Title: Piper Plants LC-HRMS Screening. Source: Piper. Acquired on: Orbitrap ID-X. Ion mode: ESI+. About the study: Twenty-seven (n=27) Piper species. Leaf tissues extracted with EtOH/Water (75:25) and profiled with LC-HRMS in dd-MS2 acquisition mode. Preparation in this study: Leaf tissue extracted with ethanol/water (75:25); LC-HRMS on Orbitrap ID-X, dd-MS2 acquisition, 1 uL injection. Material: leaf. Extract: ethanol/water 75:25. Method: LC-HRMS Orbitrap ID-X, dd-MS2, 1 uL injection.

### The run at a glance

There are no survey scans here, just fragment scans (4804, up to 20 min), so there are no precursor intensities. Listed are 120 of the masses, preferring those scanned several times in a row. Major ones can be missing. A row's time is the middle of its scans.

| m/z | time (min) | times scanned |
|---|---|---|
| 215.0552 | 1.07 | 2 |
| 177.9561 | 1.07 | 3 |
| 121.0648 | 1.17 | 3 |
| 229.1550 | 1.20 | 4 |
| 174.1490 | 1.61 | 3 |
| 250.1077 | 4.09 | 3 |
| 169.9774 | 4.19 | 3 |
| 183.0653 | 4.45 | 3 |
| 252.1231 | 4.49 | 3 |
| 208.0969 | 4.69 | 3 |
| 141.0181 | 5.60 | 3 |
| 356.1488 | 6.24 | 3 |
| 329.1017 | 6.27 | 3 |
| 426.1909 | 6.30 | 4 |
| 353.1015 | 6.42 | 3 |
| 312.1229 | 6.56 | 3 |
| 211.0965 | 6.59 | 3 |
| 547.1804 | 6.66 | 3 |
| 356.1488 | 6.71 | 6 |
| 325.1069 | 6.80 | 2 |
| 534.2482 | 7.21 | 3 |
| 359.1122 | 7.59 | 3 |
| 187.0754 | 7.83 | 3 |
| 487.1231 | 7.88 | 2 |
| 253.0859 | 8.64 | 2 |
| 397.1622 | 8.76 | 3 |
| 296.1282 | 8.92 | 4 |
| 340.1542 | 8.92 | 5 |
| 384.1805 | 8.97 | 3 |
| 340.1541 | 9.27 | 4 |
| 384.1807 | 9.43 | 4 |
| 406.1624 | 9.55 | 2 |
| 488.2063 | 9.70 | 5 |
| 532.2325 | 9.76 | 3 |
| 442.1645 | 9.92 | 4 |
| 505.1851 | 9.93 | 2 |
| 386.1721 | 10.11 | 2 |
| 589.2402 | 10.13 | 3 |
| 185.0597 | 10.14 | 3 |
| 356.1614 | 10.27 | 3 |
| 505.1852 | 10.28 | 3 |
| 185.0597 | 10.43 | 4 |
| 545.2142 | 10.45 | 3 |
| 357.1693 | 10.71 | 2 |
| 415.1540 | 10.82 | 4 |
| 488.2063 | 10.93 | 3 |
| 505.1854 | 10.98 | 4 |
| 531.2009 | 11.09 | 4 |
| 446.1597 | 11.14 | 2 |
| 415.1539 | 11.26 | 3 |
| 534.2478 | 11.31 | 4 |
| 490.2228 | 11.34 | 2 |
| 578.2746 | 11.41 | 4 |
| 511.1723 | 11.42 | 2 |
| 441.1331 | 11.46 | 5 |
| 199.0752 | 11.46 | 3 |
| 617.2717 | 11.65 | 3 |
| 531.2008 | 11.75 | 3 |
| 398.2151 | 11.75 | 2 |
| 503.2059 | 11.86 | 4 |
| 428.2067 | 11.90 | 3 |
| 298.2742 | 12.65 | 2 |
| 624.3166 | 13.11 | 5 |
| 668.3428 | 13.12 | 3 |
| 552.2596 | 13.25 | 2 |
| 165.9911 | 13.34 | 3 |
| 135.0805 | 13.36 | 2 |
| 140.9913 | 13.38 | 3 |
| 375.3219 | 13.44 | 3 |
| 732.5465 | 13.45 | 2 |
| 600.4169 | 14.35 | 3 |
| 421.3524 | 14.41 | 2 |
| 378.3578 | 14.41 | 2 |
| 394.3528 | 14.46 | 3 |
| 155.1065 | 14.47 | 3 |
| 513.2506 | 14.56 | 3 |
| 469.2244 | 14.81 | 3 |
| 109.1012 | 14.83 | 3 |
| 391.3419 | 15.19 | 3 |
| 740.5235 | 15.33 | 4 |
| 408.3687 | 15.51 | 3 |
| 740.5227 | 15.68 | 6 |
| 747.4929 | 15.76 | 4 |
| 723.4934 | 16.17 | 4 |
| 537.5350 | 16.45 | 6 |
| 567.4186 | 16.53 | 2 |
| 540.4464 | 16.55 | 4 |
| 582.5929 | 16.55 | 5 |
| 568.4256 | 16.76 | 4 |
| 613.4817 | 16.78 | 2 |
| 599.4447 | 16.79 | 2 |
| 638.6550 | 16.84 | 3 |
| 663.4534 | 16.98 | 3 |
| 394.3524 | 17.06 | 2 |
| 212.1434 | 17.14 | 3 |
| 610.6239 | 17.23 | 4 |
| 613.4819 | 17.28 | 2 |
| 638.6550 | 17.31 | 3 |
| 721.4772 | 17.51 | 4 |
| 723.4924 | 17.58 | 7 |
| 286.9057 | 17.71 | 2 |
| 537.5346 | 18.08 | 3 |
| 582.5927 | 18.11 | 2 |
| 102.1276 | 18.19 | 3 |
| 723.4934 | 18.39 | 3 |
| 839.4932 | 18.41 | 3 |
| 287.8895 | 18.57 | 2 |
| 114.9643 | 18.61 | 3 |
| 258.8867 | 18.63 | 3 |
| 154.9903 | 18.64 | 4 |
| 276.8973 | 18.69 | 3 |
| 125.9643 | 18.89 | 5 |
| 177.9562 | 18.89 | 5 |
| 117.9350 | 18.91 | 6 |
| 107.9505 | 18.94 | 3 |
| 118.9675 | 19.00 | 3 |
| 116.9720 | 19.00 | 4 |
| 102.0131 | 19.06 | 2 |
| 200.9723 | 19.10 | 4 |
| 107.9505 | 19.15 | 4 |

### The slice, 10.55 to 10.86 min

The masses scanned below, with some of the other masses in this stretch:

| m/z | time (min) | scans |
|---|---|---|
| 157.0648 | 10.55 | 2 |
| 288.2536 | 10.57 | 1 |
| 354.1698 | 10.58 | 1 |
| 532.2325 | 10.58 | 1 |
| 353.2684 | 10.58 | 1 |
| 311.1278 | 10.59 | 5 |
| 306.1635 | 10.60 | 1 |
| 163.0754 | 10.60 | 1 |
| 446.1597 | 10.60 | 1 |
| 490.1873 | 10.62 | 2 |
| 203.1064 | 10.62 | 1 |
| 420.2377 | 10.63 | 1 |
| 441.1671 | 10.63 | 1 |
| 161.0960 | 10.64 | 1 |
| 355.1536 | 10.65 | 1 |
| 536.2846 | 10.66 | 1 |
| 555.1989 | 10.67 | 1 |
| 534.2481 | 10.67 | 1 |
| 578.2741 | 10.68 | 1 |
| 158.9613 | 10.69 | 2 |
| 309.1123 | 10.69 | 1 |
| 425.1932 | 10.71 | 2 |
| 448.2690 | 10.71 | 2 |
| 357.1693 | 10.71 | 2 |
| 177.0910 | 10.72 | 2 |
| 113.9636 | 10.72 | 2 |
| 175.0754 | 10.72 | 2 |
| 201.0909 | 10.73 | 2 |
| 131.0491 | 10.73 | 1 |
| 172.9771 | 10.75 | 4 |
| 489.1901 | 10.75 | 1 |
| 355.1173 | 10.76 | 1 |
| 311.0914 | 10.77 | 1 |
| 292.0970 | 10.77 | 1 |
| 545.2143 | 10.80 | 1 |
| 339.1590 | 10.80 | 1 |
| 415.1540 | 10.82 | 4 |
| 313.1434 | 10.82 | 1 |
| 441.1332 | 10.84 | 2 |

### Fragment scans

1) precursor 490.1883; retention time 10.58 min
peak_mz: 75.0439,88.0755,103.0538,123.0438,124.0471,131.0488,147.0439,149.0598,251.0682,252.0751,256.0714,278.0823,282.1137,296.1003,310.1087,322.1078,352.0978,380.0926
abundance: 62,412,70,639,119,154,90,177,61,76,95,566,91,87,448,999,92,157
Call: Fragments with one fitting formula: 123.0438 C7H7O2+, 103.0538 C8H7+, 88.0755 C4H10NO+, 75.0439 C3H7O2+.

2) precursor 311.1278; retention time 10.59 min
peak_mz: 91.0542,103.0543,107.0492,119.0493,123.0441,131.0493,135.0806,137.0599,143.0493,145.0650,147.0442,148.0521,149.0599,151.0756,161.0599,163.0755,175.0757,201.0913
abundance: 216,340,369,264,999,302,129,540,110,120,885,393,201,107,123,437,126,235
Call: Ion C19H19O4+, likely [M+H]+ of C19H18O4; structure open. Confidence 0.85.
Assigned peaks:
  m/z 201.0913 C13H13O2+
  m/z 175.0757 C11H11O2+
  m/z 163.0755 C10H11O2+
  m/z 161.0599 C10H9O2+
  m/z 151.0756 C9H11O2+
  m/z 149.0599 C9H9O2+
  m/z 148.0521 C9H8O2+•
  m/z 147.0442 C9H7O2+
  m/z 145.0650 C10H9O+
  m/z 143.0493 C10H7O+
  m/z 137.0599 C8H9O2+
  m/z 135.0806 C9H11O+
  m/z 131.0493 C9H7O+
  m/z 123.0441 C7H7O2+
  m/z 119.0493 C8H7O+
  m/z 107.0492 C7H7O+
  m/z 103.0543 C8H7+
  m/z 91.0542 C7H7+

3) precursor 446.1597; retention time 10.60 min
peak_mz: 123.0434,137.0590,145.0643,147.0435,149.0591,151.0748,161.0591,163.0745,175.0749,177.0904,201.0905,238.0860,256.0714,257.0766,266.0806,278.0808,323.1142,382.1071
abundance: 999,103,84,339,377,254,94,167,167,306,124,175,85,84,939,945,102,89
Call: Ion C26H24NO6+, likely [M+H]+ of C26H23NO6; structure open. Confidence 0.74.
Chance of each structure for C26H23NO6 [M+H]+:
  0.19 COc1ccc(C(=O)C(=Cc2cc(OC)c(OC)cc2OC)c2nc3ccccc3o2)cc1
  0.10 COc1ccc(C=C(C(=O)c2cc(OC)c(OC)c(OC)c2)c2nc3ccccc3o2)cc1
  0.06 COc1ccc(C(=O)C(=Cc2cc(OC)c(OC)c(OC)c2)c2nc3ccccc3o2)cc1
  0.65 not listed
Assigned peaks:
  m/z 382.1071 C24H16NO4+
  m/z 323.1142 C19H17NO4+•
  m/z 278.0808 C17H12NO3+
  m/z 266.0806 C16H12NO3+
  m/z 238.0860 C15H12NO2+
  m/z 201.0905 C13H13O2+
  m/z 177.0904 C11H13O2+
  m/z 175.0749 C11H11O2+
  m/z 163.0745 C10H11O2+
  m/z 161.0591 C10H9O2+
  m/z 151.0748 C9H11O2+
  m/z 149.0591 C9H9O2+
  m/z 147.0435 C9H7O2+
  m/z 145.0643 C10H9O+
  m/z 137.0590 C8H9O2+
  m/z 123.0434 C7H7O2+

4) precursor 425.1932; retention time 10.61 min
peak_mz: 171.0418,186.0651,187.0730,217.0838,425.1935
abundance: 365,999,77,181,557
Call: Ion C23H30NaO6+, likely [M+Na]+ of C23H30O6; structure open. Confidence 0.83.
Chance of each structure for C23H30O6 [M+Na]+:
  0.13 CC=Cc1ccc(OC(C)C(OC)c2cc(OC)c(OC)c(OC)c2)c(OC)c1 (in silico)
  0.08 C=CCc1cc(OC)c(OC(C)Cc2cc(OC)c(OC)c(OC)c2)c(OC)c1
  0.79 not listed
Assigned peaks:
  m/z 425.1935 precursor
  m/z 217.0838 C11H14NaO3+
  m/z 187.0730 C10H12NaO2+
  m/z 186.0651 C10H11NaO2+•
  m/z 171.0418 C9H8NaO2+

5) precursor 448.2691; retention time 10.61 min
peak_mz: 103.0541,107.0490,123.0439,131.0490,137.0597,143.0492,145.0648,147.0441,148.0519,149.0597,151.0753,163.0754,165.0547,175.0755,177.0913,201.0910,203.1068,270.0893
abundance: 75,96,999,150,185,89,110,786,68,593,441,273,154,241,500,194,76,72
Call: Ion C25H38NO6+, likely [M+NH4]+ of C25H34O6; structure open. Confidence 0.89.
Assigned peaks:
  m/z 203.1068 C13H15O2+
  m/z 201.0910 C13H13O2+
  m/z 177.0913 C11H13O2+
  m/z 175.0755 C11H11O2+
  m/z 165.0547 C9H9O3+
  m/z 163.0754 C10H11O2+
  m/z 151.0753 C9H11O2+
  m/z 149.0597 C9H9O2+
  m/z 147.0441 C9H7O2+
  m/z 145.0648 C10H9O+
  m/z 143.0492 C10H7O+
  m/z 137.0597 C8H9O2+
  m/z 131.0490 C9H7O+
  m/z 123.0439 C7H7O2+
  m/z 107.0490 C7H7O+
  m/z 103.0541 C8H7+

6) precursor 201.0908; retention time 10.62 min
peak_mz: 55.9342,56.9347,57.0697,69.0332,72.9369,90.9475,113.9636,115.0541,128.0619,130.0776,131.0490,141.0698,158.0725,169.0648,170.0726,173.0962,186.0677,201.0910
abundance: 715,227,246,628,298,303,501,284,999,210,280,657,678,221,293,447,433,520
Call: Ion formula probably C13H13O2+. Confidence 0.81.
Assigned peaks:
  m/z 201.0910 precursor
  m/z 186.0677 C12H10O2+•
  m/z 173.0962 C12H13O+ loss of CO
  m/z 170.0726 C12H10O+•
  m/z 169.0648 C12H9O+ loss of CH4O
  m/z 158.0725 C11H10O+•
  m/z 141.0698 C11H9+ loss of C2H4O2
  m/z 131.0490 C9H7O+ loss of C4H6O
  m/z 130.0776 C10H10+•
  m/z 128.0619 C10H8+•
  m/z 115.0541 C9H7+ loss of C4H6O2
  m/z 69.0332 C4H5O+

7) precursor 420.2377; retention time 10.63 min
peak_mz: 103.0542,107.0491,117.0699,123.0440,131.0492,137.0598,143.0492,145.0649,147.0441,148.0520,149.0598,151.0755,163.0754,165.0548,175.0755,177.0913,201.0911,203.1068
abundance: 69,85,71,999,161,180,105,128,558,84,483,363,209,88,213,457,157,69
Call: Ion C23H34NO6+, likely [M+NH4]+ of C23H30O6; structure open. Confidence 0.90.
Assigned peaks:
  m/z 203.1068 C13H15O2+
  m/z 201.0911 C13H13O2+
  m/z 177.0913 C11H13O2+
  m/z 175.0755 C11H11O2+
  m/z 165.0548 C9H9O3+
  m/z 163.0754 C10H11O2+
  m/z 151.0755 C9H11O2+
  m/z 149.0598 C9H9O2+
  m/z 147.0441 C9H7O2+
  m/z 145.0649 C10H9O+
  m/z 143.0492 C10H7O+
  m/z 137.0598 C8H9O2+
  m/z 131.0492 C9H7O+
  m/z 123.0440 C7H7O2+
  m/z 117.0699 C9H9+
  m/z 107.0491 C7H7O+
  m/z 103.0542 C8H7+

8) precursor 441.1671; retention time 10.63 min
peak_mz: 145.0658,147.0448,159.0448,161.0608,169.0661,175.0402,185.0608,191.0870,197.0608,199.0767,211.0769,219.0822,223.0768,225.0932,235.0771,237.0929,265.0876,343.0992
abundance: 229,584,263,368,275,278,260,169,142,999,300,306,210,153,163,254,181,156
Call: Elutes with scan 4, and together they fit one molecule, C23H30O6, as [M+Na]+ there and [M+K]+ here. The ion is then C23H30KO6+.

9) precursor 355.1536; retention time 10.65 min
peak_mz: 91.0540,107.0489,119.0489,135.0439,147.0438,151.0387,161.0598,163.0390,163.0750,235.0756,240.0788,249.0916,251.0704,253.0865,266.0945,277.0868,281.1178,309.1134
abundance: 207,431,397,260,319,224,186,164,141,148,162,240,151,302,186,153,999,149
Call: Ion C21H23O5+, likely [M+H]+ of C21H22O5; structure open. Confidence 0.77.
Assigned peaks:
  m/z 251.0704 C16H11O3+
  m/z 235.0756 C16H11O2+
  m/z 163.0750 C10H11O2+
  m/z 163.0390 C9H7O3+
  m/z 161.0598 C10H9O2+
  m/z 151.0387 C8H7O3+
  m/z 147.0438 C9H7O2+
  m/z 135.0439 C8H7O2+
  m/z 119.0489 C8H7O+
  m/z 107.0489 C7H7O+
  m/z 91.0540 C7H7+

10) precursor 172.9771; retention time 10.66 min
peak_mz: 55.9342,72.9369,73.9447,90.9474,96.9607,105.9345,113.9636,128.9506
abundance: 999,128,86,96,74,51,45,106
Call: Reads as inorganic or metal-containing ion. Confidence 0.80.

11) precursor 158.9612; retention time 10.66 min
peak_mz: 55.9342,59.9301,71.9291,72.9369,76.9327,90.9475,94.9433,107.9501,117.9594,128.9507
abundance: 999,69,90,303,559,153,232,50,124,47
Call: Reads as inorganic or metal-containing ion. Confidence 0.80.

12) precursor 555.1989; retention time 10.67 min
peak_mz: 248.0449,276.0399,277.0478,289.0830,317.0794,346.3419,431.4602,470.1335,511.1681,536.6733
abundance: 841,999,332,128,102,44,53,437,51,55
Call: No confident match or formula.

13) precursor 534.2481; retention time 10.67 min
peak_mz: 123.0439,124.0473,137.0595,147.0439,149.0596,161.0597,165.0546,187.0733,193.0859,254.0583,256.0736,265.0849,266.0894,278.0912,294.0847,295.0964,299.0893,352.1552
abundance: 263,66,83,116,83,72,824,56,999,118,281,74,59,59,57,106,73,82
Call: Fragments with one fitting formula: 137.0595 C8H9O2+, 123.0439 C7H7O2+.

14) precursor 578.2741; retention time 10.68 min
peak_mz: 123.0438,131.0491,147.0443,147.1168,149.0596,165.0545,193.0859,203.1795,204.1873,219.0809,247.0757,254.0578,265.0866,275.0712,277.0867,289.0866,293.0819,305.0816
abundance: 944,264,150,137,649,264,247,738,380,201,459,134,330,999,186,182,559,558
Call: Fragments with one fitting formula: 147.1168 C11H15+, 123.0438 C7H7O2+.

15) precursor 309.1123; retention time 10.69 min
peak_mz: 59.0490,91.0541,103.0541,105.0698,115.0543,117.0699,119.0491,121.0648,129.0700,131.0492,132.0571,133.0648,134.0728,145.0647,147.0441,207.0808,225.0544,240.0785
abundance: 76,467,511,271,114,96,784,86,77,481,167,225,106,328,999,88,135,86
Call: Ion formula C19H17O4+; adduct and structure open. Confidence 1.00.
Assigned peaks:
  m/z 225.0544 C14H9O3+ loss of C5H8O
  m/z 207.0808 C15H11O+
  m/z 147.0441 C9H7O2+
  m/z 145.0647 C10H9O+
  m/z 134.0728 C9H10O+•
  m/z 133.0648 C9H9O+
  m/z 132.0571 C9H8O+•
  m/z 131.0492 C9H7O+
  m/z 129.0700 C10H9+
  m/z 121.0648 C8H9O+
  m/z 119.0491 C8H7O+
  m/z 117.0699 C9H9+
  m/z 115.0543 C9H7+
  m/z 105.0698 C8H9+
  m/z 103.0541 C8H7+
  m/z 91.0541 C7H7+
  m/z 59.0490 C3H7O+

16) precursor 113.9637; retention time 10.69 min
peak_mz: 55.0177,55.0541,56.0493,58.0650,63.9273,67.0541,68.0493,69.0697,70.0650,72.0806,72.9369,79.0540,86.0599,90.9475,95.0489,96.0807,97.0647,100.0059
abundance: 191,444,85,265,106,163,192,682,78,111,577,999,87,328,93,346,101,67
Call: No confident match or formula.

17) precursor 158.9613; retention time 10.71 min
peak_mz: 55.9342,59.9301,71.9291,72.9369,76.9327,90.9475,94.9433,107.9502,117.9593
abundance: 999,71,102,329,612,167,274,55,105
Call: Reads as inorganic or metal-containing ion. Confidence 0.80.

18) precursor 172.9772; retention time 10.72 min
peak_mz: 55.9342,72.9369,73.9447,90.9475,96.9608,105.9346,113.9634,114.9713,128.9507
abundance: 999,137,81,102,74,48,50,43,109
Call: Reads as inorganic or metal-containing ion. Confidence 0.80.

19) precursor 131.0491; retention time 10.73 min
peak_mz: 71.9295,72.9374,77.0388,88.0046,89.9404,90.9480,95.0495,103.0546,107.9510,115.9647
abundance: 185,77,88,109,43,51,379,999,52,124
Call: Ion formula C9H7O+; adduct and structure open. Confidence 1.00.
Assigned peaks:
  m/z 103.0546 C8H7+ loss of CO
  m/z 77.0388 C6H5+ loss of C3H2O

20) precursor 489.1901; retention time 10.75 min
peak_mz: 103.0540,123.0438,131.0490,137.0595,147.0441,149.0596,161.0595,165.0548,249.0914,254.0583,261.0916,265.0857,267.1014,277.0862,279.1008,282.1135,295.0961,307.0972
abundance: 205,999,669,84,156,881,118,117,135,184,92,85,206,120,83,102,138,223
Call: Fragments with one fitting formula: 137.0595 C8H9O2+, 123.0438 C7H7O2+, 103.0540 C8H7+.

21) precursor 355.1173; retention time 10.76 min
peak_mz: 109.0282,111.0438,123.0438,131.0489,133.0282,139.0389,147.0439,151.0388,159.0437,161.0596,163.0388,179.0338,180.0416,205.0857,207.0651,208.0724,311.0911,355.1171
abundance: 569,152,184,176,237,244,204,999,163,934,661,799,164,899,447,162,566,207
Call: Ion C20H19O6+, likely [M+H]+ of C20H18O6; structure open. Confidence 0.84.
Assigned peaks:
  m/z 355.1171 precursor
  m/z 311.0911 C18H15O5+ loss of C2H4O
  m/z 208.0724 C11H12O4+•
  m/z 207.0651 C11H11O4+
  m/z 205.0857 C12H13O3+
  m/z 180.0416 C9H8O4+•
  m/z 179.0338 C9H7O4+
  m/z 163.0388 C9H7O3+
  m/z 161.0596 C10H9O2+
  m/z 159.0437 C10H7O2+
  m/z 151.0388 C8H7O3+
  m/z 147.0439 C9H7O2+
  m/z 139.0389 C7H7O3+
  m/z 133.0282 C8H5O2+
  m/z 131.0489 C9H7O+
  m/z 123.0438 C7H7O2+
  m/z 111.0438 C6H7O2+
  m/z 109.0282 C6H5O2+

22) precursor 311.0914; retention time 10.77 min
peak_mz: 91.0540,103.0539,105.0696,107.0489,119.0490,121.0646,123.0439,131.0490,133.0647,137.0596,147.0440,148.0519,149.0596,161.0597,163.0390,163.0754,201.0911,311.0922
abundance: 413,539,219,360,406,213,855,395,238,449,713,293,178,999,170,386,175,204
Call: Ion formula C18H15O5+; adduct and structure open. Confidence 0.99.
Assigned peaks:
  m/z 311.0922 precursor
  m/z 163.0754 C10H11O2+
  m/z 163.0390 C9H7O3+
  m/z 161.0597 C10H9O2+
  m/z 149.0596 C9H9O2+
  m/z 148.0519 C9H8O2+•
  m/z 147.0440 C9H7O2+
  m/z 137.0596 C8H9O2+
  m/z 133.0647 C9H9O+
  m/z 131.0490 C9H7O+
  m/z 123.0439 C7H7O2+
  m/z 121.0646 C8H9O+
  m/z 119.0490 C8H7O+
  m/z 107.0489 C7H7O+
  m/z 105.0696 C8H9+
  m/z 103.0539 C8H7+
  m/z 91.0540 C7H7+

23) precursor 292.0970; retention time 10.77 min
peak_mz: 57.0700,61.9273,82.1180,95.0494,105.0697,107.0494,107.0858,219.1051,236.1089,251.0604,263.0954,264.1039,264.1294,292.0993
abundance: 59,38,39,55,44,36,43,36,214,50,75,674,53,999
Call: Fragments with one fitting formula: 107.0858 C8H11+, 107.0494 C7H7O+, 105.0697 C8H9+, 95.0494 C6H7O+, 57.0700 C4H9+.

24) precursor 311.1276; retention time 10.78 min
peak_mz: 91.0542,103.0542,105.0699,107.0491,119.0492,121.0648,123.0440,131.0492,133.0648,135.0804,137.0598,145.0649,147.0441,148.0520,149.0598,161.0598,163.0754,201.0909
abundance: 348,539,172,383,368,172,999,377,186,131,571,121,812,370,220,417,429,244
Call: Ion formula C19H19O4+; adduct and structure open. Confidence 1.00.
Assigned peaks:
  m/z 201.0909 C13H13O2+
  m/z 163.0754 C10H11O2+
  m/z 161.0598 C10H9O2+
  m/z 149.0598 C9H9O2+
  m/z 148.0520 C9H8O2+•
  m/z 147.0441 C9H7O2+
  m/z 145.0649 C10H9O+
  m/z 137.0598 C8H9O2+
  m/z 135.0804 C9H11O+
  m/z 133.0648 C9H9O+
  m/z 131.0492 C9H7O+
  m/z 123.0440 C7H7O2+
  m/z 121.0648 C8H9O+
  m/z 119.0492 C8H7O+
  m/z 107.0491 C7H7O+
  m/z 105.0699 C8H9+
  m/z 103.0542 C8H7+
  m/z 91.0542 C7H7+

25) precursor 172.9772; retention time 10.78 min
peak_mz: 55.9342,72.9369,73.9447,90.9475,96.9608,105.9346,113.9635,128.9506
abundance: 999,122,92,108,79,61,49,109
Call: Reads as inorganic or metal-containing ion. Confidence 0.80.

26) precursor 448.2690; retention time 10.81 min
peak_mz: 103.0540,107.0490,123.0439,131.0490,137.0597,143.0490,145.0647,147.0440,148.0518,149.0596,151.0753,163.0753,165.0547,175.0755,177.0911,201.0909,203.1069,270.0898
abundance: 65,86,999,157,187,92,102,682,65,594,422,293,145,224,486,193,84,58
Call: Ion C25H38NO6+, likely [M+NH4]+ of C25H34O6; structure open. Confidence 0.89.
Assigned peaks:
  m/z 203.1069 C13H15O2+
  m/z 201.0909 C13H13O2+
  m/z 177.0911 C11H13O2+
  m/z 175.0755 C11H11O2+
  m/z 165.0547 C9H9O3+
  m/z 163.0753 C10H11O2+
  m/z 151.0753 C9H11O2+
  m/z 149.0596 C9H9O2+
  m/z 147.0440 C9H7O2+
  m/z 145.0647 C10H9O+
  m/z 143.0490 C10H7O+
  m/z 137.0597 C8H9O2+
  m/z 131.0490 C9H7O+
  m/z 123.0439 C7H7O2+
  m/z 107.0490 C7H7O+
  m/z 103.0540 C8H7+

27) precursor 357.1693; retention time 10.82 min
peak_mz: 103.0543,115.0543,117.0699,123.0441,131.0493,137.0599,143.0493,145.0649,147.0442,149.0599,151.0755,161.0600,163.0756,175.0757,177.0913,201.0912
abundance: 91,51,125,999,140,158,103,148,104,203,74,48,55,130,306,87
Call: Ion formula C21H25O5+; adduct and structure open. Confidence 0.93.
Assigned peaks:
  m/z 201.0912 C13H13O2+
  m/z 177.0913 C11H13O2+
  m/z 175.0757 C11H11O2+
  m/z 163.0756 C10H11O2+
  m/z 161.0600 C10H9O2+
  m/z 151.0755 C9H11O2+
  m/z 149.0599 C9H9O2+
  m/z 147.0442 C9H7O2+
  m/z 145.0649 C10H9O+
  m/z 143.0493 C10H7O+
  m/z 137.0599 C8H9O2+
  m/z 131.0493 C9H7O+
  m/z 123.0441 C7H7O2+
  m/z 117.0699 C9H9+
  m/z 115.0543 C9H7+
  m/z 103.0543 C8H7+

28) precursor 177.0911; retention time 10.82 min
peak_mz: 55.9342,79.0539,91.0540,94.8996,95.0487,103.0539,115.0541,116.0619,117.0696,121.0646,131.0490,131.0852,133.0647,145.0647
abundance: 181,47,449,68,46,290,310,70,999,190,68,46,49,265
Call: Ion formula C11H13O2+; adduct and structure open. Confidence 1.00.
Assigned peaks:
  m/z 145.0647 C10H9O+ loss of CH4O
  m/z 133.0647 C9H9O+ loss of C2H4O
  m/z 131.0852 C10H11+ loss of CH2O2
  m/z 131.0490 C9H7O+ loss of C2H6O
  m/z 121.0646 C8H9O+ loss of C3H4O
  m/z 117.0696 C9H9+ loss of C2H4O2
  m/z 115.0541 C9H7+ loss of C2H6O2
  m/z 103.0539 C8H7+ loss of C3H6O2
  m/z 95.0487 C6H7O+ loss of C5H6O
  m/z 91.0540 C7H7+ loss of C4H6O2
  m/z 79.0539 C6H7+ loss of C5H6O2

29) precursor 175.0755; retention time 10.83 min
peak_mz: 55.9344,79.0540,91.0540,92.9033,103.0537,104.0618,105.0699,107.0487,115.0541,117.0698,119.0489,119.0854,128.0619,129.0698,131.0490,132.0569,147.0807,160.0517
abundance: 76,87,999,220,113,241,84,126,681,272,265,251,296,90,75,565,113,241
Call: Ion formula C11H11O2+; adduct and structure open. Confidence 1.00.
Assigned peaks:
  m/z 160.0517 C10H8O2+•
  m/z 147.0807 C10H11O+ loss of CO
  m/z 132.0569 C9H8O+•
  m/z 131.0490 C9H7O+ loss of C2H4O
  m/z 129.0698 C10H9+ loss of CH2O2
  m/z 128.0619 C10H8+•
  m/z 119.0854 C9H11+ loss of C2O2
  m/z 119.0489 C8H7O+ loss of C3H4O
  m/z 117.0698 C9H9+ loss of C2H2O2
  m/z 115.0541 C9H7+ loss of C2H4O2
  m/z 107.0487 C7H7O+ loss of C4H4O
  m/z 105.0699 C8H9+ loss of C3H2O2
  m/z 104.0618 C8H8+•
  m/z 103.0537 C8H7+ loss of C3H4O2
  m/z 91.0540 C7H7+ loss of C4H4O2
  m/z 79.0540 C6H7+ loss of C5H4O2

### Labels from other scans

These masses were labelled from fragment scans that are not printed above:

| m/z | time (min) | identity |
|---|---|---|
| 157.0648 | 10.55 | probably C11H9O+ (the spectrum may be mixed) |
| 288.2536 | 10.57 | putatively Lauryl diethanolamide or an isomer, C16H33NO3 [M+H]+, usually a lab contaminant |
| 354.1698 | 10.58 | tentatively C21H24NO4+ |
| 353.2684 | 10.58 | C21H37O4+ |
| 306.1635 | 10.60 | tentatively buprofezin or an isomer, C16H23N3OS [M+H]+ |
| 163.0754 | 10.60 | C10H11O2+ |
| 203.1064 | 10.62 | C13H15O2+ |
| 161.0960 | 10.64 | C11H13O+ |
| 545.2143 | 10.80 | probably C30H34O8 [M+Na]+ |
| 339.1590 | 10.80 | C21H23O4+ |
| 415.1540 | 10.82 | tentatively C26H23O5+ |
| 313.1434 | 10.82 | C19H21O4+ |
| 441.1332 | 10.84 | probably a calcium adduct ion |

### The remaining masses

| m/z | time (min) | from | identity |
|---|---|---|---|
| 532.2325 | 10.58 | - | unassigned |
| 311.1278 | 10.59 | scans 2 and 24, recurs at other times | probably C19H18O4 [M+H]+ (perhaps background, or a peak's tail) |
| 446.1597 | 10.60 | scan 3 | probably C26H23NO6 [M+H]+ |
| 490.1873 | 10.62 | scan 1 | unassigned |
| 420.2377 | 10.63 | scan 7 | probably C23H30O6 [M+NH4]+ |
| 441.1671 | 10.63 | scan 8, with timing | probably [M+K]+ of the molecule that gives 420.2377 (C23H30O6) |
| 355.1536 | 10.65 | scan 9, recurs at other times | probably C21H22O5 [M+H]+ (perhaps background, or a peak's tail) |
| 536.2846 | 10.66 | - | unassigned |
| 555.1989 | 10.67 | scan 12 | unassigned |
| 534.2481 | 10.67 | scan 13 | unassigned |
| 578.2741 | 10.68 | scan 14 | unassigned |
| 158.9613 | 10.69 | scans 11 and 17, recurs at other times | probably an inorganic or metal-containing ion (perhaps background, or a peak's tail) |
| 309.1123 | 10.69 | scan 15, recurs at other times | C19H17O4+ (perhaps background, or a peak's tail) |
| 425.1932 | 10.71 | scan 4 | probably C23H30O6 [M+Na]+ |
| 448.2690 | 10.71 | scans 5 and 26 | probably C25H34O6 [M+NH4]+ |
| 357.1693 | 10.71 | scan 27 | C21H25O5+ |
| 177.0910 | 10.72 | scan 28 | C11H13O2+ |
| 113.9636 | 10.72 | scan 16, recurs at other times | unassigned (perhaps background, or a peak's tail) |
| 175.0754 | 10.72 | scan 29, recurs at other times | C11H11O2+ (perhaps background, or a peak's tail) |
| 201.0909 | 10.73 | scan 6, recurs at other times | tentatively C13H13O2+ (perhaps background, or a peak's tail) |
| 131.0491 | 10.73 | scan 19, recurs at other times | C9H7O+ (perhaps background, or a peak's tail) |
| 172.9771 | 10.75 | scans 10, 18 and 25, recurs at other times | probably an inorganic or metal-containing ion (perhaps background, or a peak's tail) |
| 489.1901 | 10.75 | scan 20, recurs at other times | unassigned (perhaps background, or a peak's tail) |
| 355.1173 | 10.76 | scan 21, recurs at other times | probably C20H18O6 [M+H]+ (perhaps background, or a peak's tail) |
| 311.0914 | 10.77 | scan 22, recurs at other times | C18H15O5+ (perhaps background, or a peak's tail) |
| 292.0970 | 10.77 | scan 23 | unassigned |

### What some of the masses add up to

- At 10.63 min, 2 masses probably come from one molecule, C23H30O6: 420.2377 [M+NH4]+ and 441.1671 [M+K]+.